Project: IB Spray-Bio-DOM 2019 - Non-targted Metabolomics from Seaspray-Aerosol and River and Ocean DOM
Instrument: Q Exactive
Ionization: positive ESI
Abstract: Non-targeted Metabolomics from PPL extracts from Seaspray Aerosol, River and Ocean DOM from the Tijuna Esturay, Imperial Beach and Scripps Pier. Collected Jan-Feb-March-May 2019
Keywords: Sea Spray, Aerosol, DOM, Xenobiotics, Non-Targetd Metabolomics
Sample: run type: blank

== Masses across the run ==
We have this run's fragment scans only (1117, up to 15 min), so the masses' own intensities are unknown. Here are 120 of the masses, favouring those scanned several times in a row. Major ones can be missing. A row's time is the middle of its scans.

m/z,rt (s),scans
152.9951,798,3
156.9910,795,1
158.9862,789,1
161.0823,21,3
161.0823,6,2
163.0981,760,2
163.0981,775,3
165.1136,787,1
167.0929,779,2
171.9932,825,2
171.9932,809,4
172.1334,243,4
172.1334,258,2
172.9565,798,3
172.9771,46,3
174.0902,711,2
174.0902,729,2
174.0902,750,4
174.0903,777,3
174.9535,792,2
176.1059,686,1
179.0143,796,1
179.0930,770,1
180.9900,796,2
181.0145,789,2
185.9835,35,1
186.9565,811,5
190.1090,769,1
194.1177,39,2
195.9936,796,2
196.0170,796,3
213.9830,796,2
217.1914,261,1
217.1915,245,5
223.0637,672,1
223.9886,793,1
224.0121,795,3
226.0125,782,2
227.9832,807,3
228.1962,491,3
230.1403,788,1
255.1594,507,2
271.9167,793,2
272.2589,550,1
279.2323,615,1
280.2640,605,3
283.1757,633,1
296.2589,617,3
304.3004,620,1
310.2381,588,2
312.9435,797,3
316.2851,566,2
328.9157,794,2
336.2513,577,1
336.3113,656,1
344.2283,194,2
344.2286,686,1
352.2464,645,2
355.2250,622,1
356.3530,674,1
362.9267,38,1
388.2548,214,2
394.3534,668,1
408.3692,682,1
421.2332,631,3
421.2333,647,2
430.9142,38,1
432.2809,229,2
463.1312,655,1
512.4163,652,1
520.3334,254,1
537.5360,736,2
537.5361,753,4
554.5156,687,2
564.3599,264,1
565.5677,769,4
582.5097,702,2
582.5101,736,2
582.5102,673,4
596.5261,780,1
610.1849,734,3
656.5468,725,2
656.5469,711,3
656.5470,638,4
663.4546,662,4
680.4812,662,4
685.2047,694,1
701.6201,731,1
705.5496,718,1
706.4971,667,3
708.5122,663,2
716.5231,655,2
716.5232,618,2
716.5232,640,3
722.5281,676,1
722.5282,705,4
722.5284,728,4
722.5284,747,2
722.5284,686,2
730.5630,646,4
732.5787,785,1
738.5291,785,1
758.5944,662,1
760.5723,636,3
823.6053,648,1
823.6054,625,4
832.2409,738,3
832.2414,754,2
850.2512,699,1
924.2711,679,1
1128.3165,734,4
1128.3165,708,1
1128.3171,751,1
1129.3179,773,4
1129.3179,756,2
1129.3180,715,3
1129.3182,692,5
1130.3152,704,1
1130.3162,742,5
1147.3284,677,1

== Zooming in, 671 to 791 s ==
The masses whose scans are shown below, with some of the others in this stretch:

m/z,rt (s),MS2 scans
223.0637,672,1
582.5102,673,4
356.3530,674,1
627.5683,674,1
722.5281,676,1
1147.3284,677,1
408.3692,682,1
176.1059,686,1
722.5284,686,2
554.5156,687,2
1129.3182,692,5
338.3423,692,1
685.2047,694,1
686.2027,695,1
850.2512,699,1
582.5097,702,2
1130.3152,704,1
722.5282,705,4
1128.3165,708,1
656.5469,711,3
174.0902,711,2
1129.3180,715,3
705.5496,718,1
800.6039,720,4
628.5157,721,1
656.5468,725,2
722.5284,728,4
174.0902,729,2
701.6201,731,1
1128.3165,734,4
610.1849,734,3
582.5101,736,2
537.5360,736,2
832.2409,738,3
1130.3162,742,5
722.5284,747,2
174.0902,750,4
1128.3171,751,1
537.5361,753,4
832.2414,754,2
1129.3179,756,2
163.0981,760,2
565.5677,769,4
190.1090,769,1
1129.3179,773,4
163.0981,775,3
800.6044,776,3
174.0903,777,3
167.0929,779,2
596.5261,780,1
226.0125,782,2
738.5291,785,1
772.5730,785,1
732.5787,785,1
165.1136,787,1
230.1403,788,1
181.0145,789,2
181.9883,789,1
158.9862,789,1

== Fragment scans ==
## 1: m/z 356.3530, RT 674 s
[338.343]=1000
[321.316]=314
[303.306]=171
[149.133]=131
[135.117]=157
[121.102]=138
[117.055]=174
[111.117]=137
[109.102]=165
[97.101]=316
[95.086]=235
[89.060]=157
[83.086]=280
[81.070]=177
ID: Composition C22H46NO2+; not identified further. Confidence 1.00. Likely class: Fatty Acyls.
Peak assignments: 338.343 C22H44NO+ (H2O lost); 321.316 C22H41O+ (H2O + NH3 lost); 303.306 C22H39+ (2 H2O + NH3 lost); 149.133 C11H17+; 135.117 C10H15+; 121.102 C9H13+; 111.117 C8H15+; 109.102 C8H13+; 97.101 C7H13+; 95.086 C7H11+; 83.086 C6H11+; 81.070 C6H9+

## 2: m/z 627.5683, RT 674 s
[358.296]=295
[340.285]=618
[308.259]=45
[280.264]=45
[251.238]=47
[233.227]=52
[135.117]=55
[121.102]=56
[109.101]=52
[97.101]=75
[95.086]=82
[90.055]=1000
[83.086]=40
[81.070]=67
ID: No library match. Formula candidates: C37H75N2O5+ 0.54. Assuming C37H75N2O5+: fragment formulas: 358.296 C20H40NO4+, 340.285 C20H38NO3+, 308.259 C19H34NO2+, 280.264 C18H34NO+, 251.238 C17H31O+, 233.227 C17H29+, 135.117 C10H15+, 121.102 C9H13+, 109.101 C8H13+, 97.101 C7H13+, 95.086 C7H11+, 90.055 C3H8NO2+, 81.070 C6H9+.

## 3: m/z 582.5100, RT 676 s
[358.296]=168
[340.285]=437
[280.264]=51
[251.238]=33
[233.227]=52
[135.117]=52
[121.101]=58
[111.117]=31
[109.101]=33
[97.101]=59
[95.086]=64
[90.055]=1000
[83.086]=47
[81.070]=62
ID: Composition C35H68NO5+; not identified further. Confidence 1.00. Likely class: Carboxylic acids and derivatives.
Peak assignments: 358.296 C20H40NO4+; 340.285 C20H38NO3+; 280.264 C18H34NO+; 233.227 C17H29+; 135.117 C10H15+; 121.101 C9H13+; 97.101 C7H13+; 95.086 C7H11+; 90.055 C3H8NO2+; 83.086 C6H11+; 81.070 C6H9+

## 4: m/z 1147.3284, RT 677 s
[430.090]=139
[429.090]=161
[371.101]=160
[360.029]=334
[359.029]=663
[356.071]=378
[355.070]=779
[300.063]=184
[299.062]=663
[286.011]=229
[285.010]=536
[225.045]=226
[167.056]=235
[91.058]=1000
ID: Reads as siloxane background ion. Confidence 0.95.

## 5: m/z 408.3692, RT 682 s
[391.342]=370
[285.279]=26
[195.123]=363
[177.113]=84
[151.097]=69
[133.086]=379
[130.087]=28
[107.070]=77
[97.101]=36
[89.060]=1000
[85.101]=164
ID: C22H50NO5+; most likely C22H46O5 as [M+NH4]+. No structure assigned. Confidence 0.97.
Peak assignments: 391.342 C22H47O5+ (NH3 lost); 195.123 C8H19O5+; 151.097 C6H15O4+; 107.070 C4H11O3+; 85.101 C6H13+
Ranked candidates for C22H46O5 [M+NH4]+: 2-[2-[2-(2-tetradecoxyethoxy)ethoxy]ethoxy]ethanol, CCCCCCCCCCCCCCOCCOCCOCCOCCO, p=0.56; not listed, p=0.44

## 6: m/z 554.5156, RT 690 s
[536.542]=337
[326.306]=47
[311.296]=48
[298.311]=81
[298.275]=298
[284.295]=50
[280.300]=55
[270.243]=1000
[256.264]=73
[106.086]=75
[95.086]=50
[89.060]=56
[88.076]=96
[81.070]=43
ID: C34H68NO4+; most likely C34H67NO4 as [M+H]+. No structure assigned. Confidence 0.92.
Peak assignments: 326.306 C20H40NO2+; 298.311 C19H40NO+; 298.275 C18H36NO2+; 284.295 C18H38NO+; 280.300 C19H38N+; 270.243 C16H32NO2+; 256.264 C16H34NO+; 106.086 C4H12NO2+; 95.086 C7H11+; 88.076 C4H10NO+; 81.070 C6H9+
Ranked candidates for C34H67NO4 [M+H]+: CCCCCCCCCCCCCCCCCC(=O)OCCN(CCO)C(=O)CCCCCCCCCCC (in silico), p=0.12; 2-(2-dodecanoyloxyethylamino)ethyl octadecanoate, CCCCCCCCCCCCCCCCCC(=O)OCCNCCOC(=O)CCCCCCCCCCC, p=0.04; not listed, p=0.84

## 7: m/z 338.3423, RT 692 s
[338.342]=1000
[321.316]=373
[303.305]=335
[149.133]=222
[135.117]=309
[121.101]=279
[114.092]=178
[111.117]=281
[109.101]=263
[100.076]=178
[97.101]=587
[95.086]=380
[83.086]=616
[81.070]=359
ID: Composition C22H44NO+; not identified further. Confidence 1.00. Likely class: Fatty Acyls.
Peak assignments: 338.342 C22H44NO+ precursor; 321.316 C22H41O+ (NH3 lost); 303.305 C22H39+ (H2O + NH3 lost); 149.133 C11H17+; 135.117 C10H15+; 121.101 C9H13+; 114.092 C6H12NO+; 111.117 C8H15+; 109.101 C8H13+; 100.076 C5H10NO+; 97.101 C7H13+; 95.086 C7H11+; 83.086 C6H11+; 81.070 C6H9+

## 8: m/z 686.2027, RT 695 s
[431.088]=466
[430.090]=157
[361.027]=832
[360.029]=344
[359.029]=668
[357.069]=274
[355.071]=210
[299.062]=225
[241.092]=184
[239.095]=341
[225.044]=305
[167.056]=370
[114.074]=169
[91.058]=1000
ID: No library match. No formula scored well.

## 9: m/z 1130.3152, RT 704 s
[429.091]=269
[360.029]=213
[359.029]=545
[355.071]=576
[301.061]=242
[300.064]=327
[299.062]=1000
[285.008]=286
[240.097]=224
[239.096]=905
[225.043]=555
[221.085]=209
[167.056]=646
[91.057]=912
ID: Reads as siloxane background ion. Confidence 0.95.

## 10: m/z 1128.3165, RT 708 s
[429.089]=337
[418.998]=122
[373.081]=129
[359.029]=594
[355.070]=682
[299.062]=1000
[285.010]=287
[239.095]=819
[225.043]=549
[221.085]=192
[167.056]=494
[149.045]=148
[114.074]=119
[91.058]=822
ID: Reads as siloxane background ion. Confidence 0.95.

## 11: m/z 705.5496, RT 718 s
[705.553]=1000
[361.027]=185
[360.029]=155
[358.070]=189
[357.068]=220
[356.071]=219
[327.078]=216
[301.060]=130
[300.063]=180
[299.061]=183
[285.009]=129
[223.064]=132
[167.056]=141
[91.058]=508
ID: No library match. No formula scored well.

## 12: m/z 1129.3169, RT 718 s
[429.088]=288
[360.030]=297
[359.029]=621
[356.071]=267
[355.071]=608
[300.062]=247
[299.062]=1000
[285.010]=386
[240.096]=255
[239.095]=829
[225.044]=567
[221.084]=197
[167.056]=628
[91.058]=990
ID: Reads as siloxane background ion. Confidence 0.95.

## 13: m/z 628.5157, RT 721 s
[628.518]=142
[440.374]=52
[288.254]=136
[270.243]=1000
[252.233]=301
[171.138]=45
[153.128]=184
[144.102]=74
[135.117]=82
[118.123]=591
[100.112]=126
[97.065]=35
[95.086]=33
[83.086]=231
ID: C36H70NO7+; most likely C36H69NO7 as [M+H]+. No structure assigned. Confidence 0.99. Likely class: Fatty Acyls.
Peak assignments: 628.518 C36H70NO7+ precursor; 440.374 C26H50NO4+ (C10H20O3 lost); 288.254 C16H34NO3+; 270.243 C16H32NO2+; 252.233 C16H30NO+; 171.138 C10H19O2+; 153.128 C10H17O+; 144.102 C7H14NO2+; 135.117 C10H15+; 118.123 C6H16NO+; 100.112 C6H14N+; 83.086 C6H11+
Ranked candidates for C36H69NO7 [M+H]+: CCCCCCCC(O)CC(=O)OC(CCCCCCC)CC(=O)OC(CCCCCCC)CC(=O)NC(CO)CC(C)C (in silico), p=0.16; not listed, p=0.84

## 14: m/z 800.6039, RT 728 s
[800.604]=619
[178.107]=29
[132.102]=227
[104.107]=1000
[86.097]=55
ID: Ion formula probably C48H82NO8+.
Peak assignments: 800.604 C48H82NO8+ precursor; 132.102 C6H14NO2+; 104.107 C5H14NO+; 86.097 C5H12N+

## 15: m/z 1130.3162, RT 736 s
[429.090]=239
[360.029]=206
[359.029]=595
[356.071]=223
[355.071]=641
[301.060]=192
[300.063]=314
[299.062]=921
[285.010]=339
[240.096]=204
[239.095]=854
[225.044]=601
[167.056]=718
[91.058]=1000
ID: Reads as siloxane background ion. Confidence 0.95.

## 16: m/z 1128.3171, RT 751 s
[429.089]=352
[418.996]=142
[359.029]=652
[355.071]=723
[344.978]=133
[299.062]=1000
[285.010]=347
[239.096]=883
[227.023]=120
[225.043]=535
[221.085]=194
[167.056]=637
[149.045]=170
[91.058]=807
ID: Reads as siloxane background ion. Confidence 0.95.

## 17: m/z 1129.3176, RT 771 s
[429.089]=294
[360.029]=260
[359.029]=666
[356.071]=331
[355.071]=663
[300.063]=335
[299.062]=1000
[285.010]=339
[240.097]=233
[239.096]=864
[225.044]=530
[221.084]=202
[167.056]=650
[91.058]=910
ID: Reads as siloxane background ion. Confidence 0.95.

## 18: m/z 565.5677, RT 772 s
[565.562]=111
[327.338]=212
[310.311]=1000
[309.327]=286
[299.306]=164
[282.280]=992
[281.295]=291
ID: Likely N-[2-(hexadecanoylamino)ethyl]octadecanamide, CCCCCCCCCCCCCCCCCC(=O)NCCNC(=O)CCCCCCCCCCCCCCC or a close isomer (C36H72N2O2, [M+H]+). Confidence 0.73. Likely class: Fatty Acyls.
Peak assignments: 565.562 C36H73N2O2+ precursor; 327.338 C20H43N2O+; 310.311 C20H40NO+; 309.327 C20H41N2+; 299.306 C18H39N2O+; 282.280 C18H36NO+; 281.295 C18H37N2+

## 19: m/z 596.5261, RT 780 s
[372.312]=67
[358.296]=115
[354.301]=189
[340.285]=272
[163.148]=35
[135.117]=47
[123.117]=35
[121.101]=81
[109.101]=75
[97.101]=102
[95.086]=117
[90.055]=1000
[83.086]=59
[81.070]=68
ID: C36H70NO5+; most likely C36H69NO5 as [M+H]+. No structure assigned. Confidence 0.97. Likely class: Carboxylic acids and derivatives.
Peak assignments: 372.312 C21H42NO4+; 358.296 C20H40NO4+; 354.301 C21H40NO3+; 340.285 C20H38NO3+; 135.117 C10H15+; 121.101 C9H13+; 109.101 C8H13+; 97.101 C7H13+; 95.086 C7H11+; 90.055 C3H8NO2+; 83.086 C6H11+; 81.070 C6H9+
Ranked candidates for C36H69NO5 [M+H]+: COC(=O)CNC(=O)CC(CCCCCCCCCCCC(C)C)OC(=O)CCCCCCCCCCCCC(C)C (in silico), p=0.20; not listed, p=0.80

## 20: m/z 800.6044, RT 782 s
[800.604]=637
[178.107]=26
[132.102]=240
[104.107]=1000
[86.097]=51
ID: Ion formula probably C48H82NO8+.
Peak assignments: 800.604 C48H82NO8+ precursor; 132.102 C6H14NO2+; 104.107 C5H14NO+; 86.097 C5H12N+

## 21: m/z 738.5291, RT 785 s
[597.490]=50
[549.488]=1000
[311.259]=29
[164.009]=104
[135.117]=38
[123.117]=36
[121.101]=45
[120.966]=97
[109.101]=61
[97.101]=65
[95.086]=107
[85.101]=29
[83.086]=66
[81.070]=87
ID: Level 3: PG 32:1 | C38H73O10P | [M+NH4]+.
Peak assignments: 549.488 C35H65O4+; 121.101 C9H13+; 109.101 C8H13+; 97.101 C7H13+; 95.086 C7H11+; 83.086 C6H11+; 81.070 C6H9+

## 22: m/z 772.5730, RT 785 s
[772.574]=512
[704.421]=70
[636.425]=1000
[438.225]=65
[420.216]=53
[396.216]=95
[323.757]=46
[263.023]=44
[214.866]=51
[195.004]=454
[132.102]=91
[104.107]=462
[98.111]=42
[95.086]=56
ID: Composition C46H78NO8+; not identified further. A better scan would help confirm this. Some main peaks are unassigned, so the spectrum may be mixed.

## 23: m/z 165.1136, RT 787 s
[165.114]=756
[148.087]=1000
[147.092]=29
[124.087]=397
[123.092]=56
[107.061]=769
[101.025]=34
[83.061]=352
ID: Composition C8H13N4+; not identified further. Confidence 1.00.
Peak assignments: 165.114 C8H13N4+ precursor; 148.087 C8H10N3+ (NH3 lost); 124.087 C6H10N3+ (C2H3N lost); 123.092 C7H11N2+ (CH2N2 lost); 107.061 C6H7N2+ (C2H6N2 lost); 83.061 C4H7N2+ (C4H6N2 lost)

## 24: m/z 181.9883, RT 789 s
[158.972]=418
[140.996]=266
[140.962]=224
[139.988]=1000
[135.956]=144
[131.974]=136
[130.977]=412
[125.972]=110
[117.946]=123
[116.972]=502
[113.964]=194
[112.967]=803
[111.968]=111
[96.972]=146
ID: Reads as inorganic or metal-containing ion. Confidence 0.80.

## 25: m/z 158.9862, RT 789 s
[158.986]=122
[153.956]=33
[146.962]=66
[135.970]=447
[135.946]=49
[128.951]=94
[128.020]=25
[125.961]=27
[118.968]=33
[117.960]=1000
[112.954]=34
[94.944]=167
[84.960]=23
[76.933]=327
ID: Reads as inorganic or metal-containing ion. Confidence 0.80.

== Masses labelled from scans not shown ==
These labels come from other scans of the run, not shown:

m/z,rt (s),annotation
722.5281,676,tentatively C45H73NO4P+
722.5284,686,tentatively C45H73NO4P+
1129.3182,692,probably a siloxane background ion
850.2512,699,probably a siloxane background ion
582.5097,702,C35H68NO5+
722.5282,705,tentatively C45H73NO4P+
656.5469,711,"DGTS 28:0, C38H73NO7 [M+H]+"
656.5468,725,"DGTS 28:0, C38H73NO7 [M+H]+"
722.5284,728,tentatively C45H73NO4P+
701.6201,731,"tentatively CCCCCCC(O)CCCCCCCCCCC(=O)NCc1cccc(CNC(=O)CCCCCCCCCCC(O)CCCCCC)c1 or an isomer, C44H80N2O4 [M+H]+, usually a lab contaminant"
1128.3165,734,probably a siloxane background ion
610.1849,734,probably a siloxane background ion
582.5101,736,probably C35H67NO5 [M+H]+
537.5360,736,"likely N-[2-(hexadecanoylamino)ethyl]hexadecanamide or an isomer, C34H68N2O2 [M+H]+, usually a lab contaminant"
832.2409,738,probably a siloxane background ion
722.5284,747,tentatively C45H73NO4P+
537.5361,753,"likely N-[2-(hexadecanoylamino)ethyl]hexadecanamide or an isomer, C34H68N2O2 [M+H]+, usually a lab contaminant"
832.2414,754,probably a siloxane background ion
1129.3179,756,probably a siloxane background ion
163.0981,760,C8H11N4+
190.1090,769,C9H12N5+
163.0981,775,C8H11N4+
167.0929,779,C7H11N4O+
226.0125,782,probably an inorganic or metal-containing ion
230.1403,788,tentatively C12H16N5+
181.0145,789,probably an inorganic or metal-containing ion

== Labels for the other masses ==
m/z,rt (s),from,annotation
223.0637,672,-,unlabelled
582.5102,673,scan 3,C35H68NO5+
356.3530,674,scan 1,C22H46NO2+
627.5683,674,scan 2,unlabelled
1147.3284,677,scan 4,probably a siloxane background ion
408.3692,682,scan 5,"probably C22H46O5 [M+NH4]+, in a PEG-type series, so probably a contaminant"
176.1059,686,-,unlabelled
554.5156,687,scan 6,probably C34H67NO4 [M+H]+
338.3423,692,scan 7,C22H44NO+
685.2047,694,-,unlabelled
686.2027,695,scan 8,unlabelled
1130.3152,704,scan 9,probably a siloxane background ion
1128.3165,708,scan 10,probably a siloxane background ion
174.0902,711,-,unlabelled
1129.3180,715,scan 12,probably a siloxane background ion
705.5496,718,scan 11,unlabelled
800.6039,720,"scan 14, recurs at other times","tentatively C48H82NO8+ (perhaps background, or a peak's tail)"
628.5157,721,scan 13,probably C36H69NO7 [M+H]+
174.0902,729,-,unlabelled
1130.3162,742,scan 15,probably a siloxane background ion
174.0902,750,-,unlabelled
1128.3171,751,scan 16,probably a siloxane background ion
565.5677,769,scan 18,"likely N-[2-(hexadecanoylamino)ethyl]octadecanamide or an isomer, C36H72N2O2 [M+H]+, usually a lab contaminant"
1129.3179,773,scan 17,probably a siloxane background ion
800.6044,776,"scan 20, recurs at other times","tentatively C48H82NO8+ (perhaps background, or a peak's tail)"
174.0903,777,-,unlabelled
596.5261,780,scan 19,probably C36H69NO5 [M+H]+
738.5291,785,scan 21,"PG 32:1 or its isomer BMP, C38H73O10P [M+NH4]+"
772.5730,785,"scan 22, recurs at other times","probably C46H78NO8+ (the spectrum may be mixed) (perhaps background, or a peak's tail)"
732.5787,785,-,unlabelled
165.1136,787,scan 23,C8H13N4+
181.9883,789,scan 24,probably an inorganic or metal-containing ion
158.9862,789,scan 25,probably an inorganic or metal-containing ion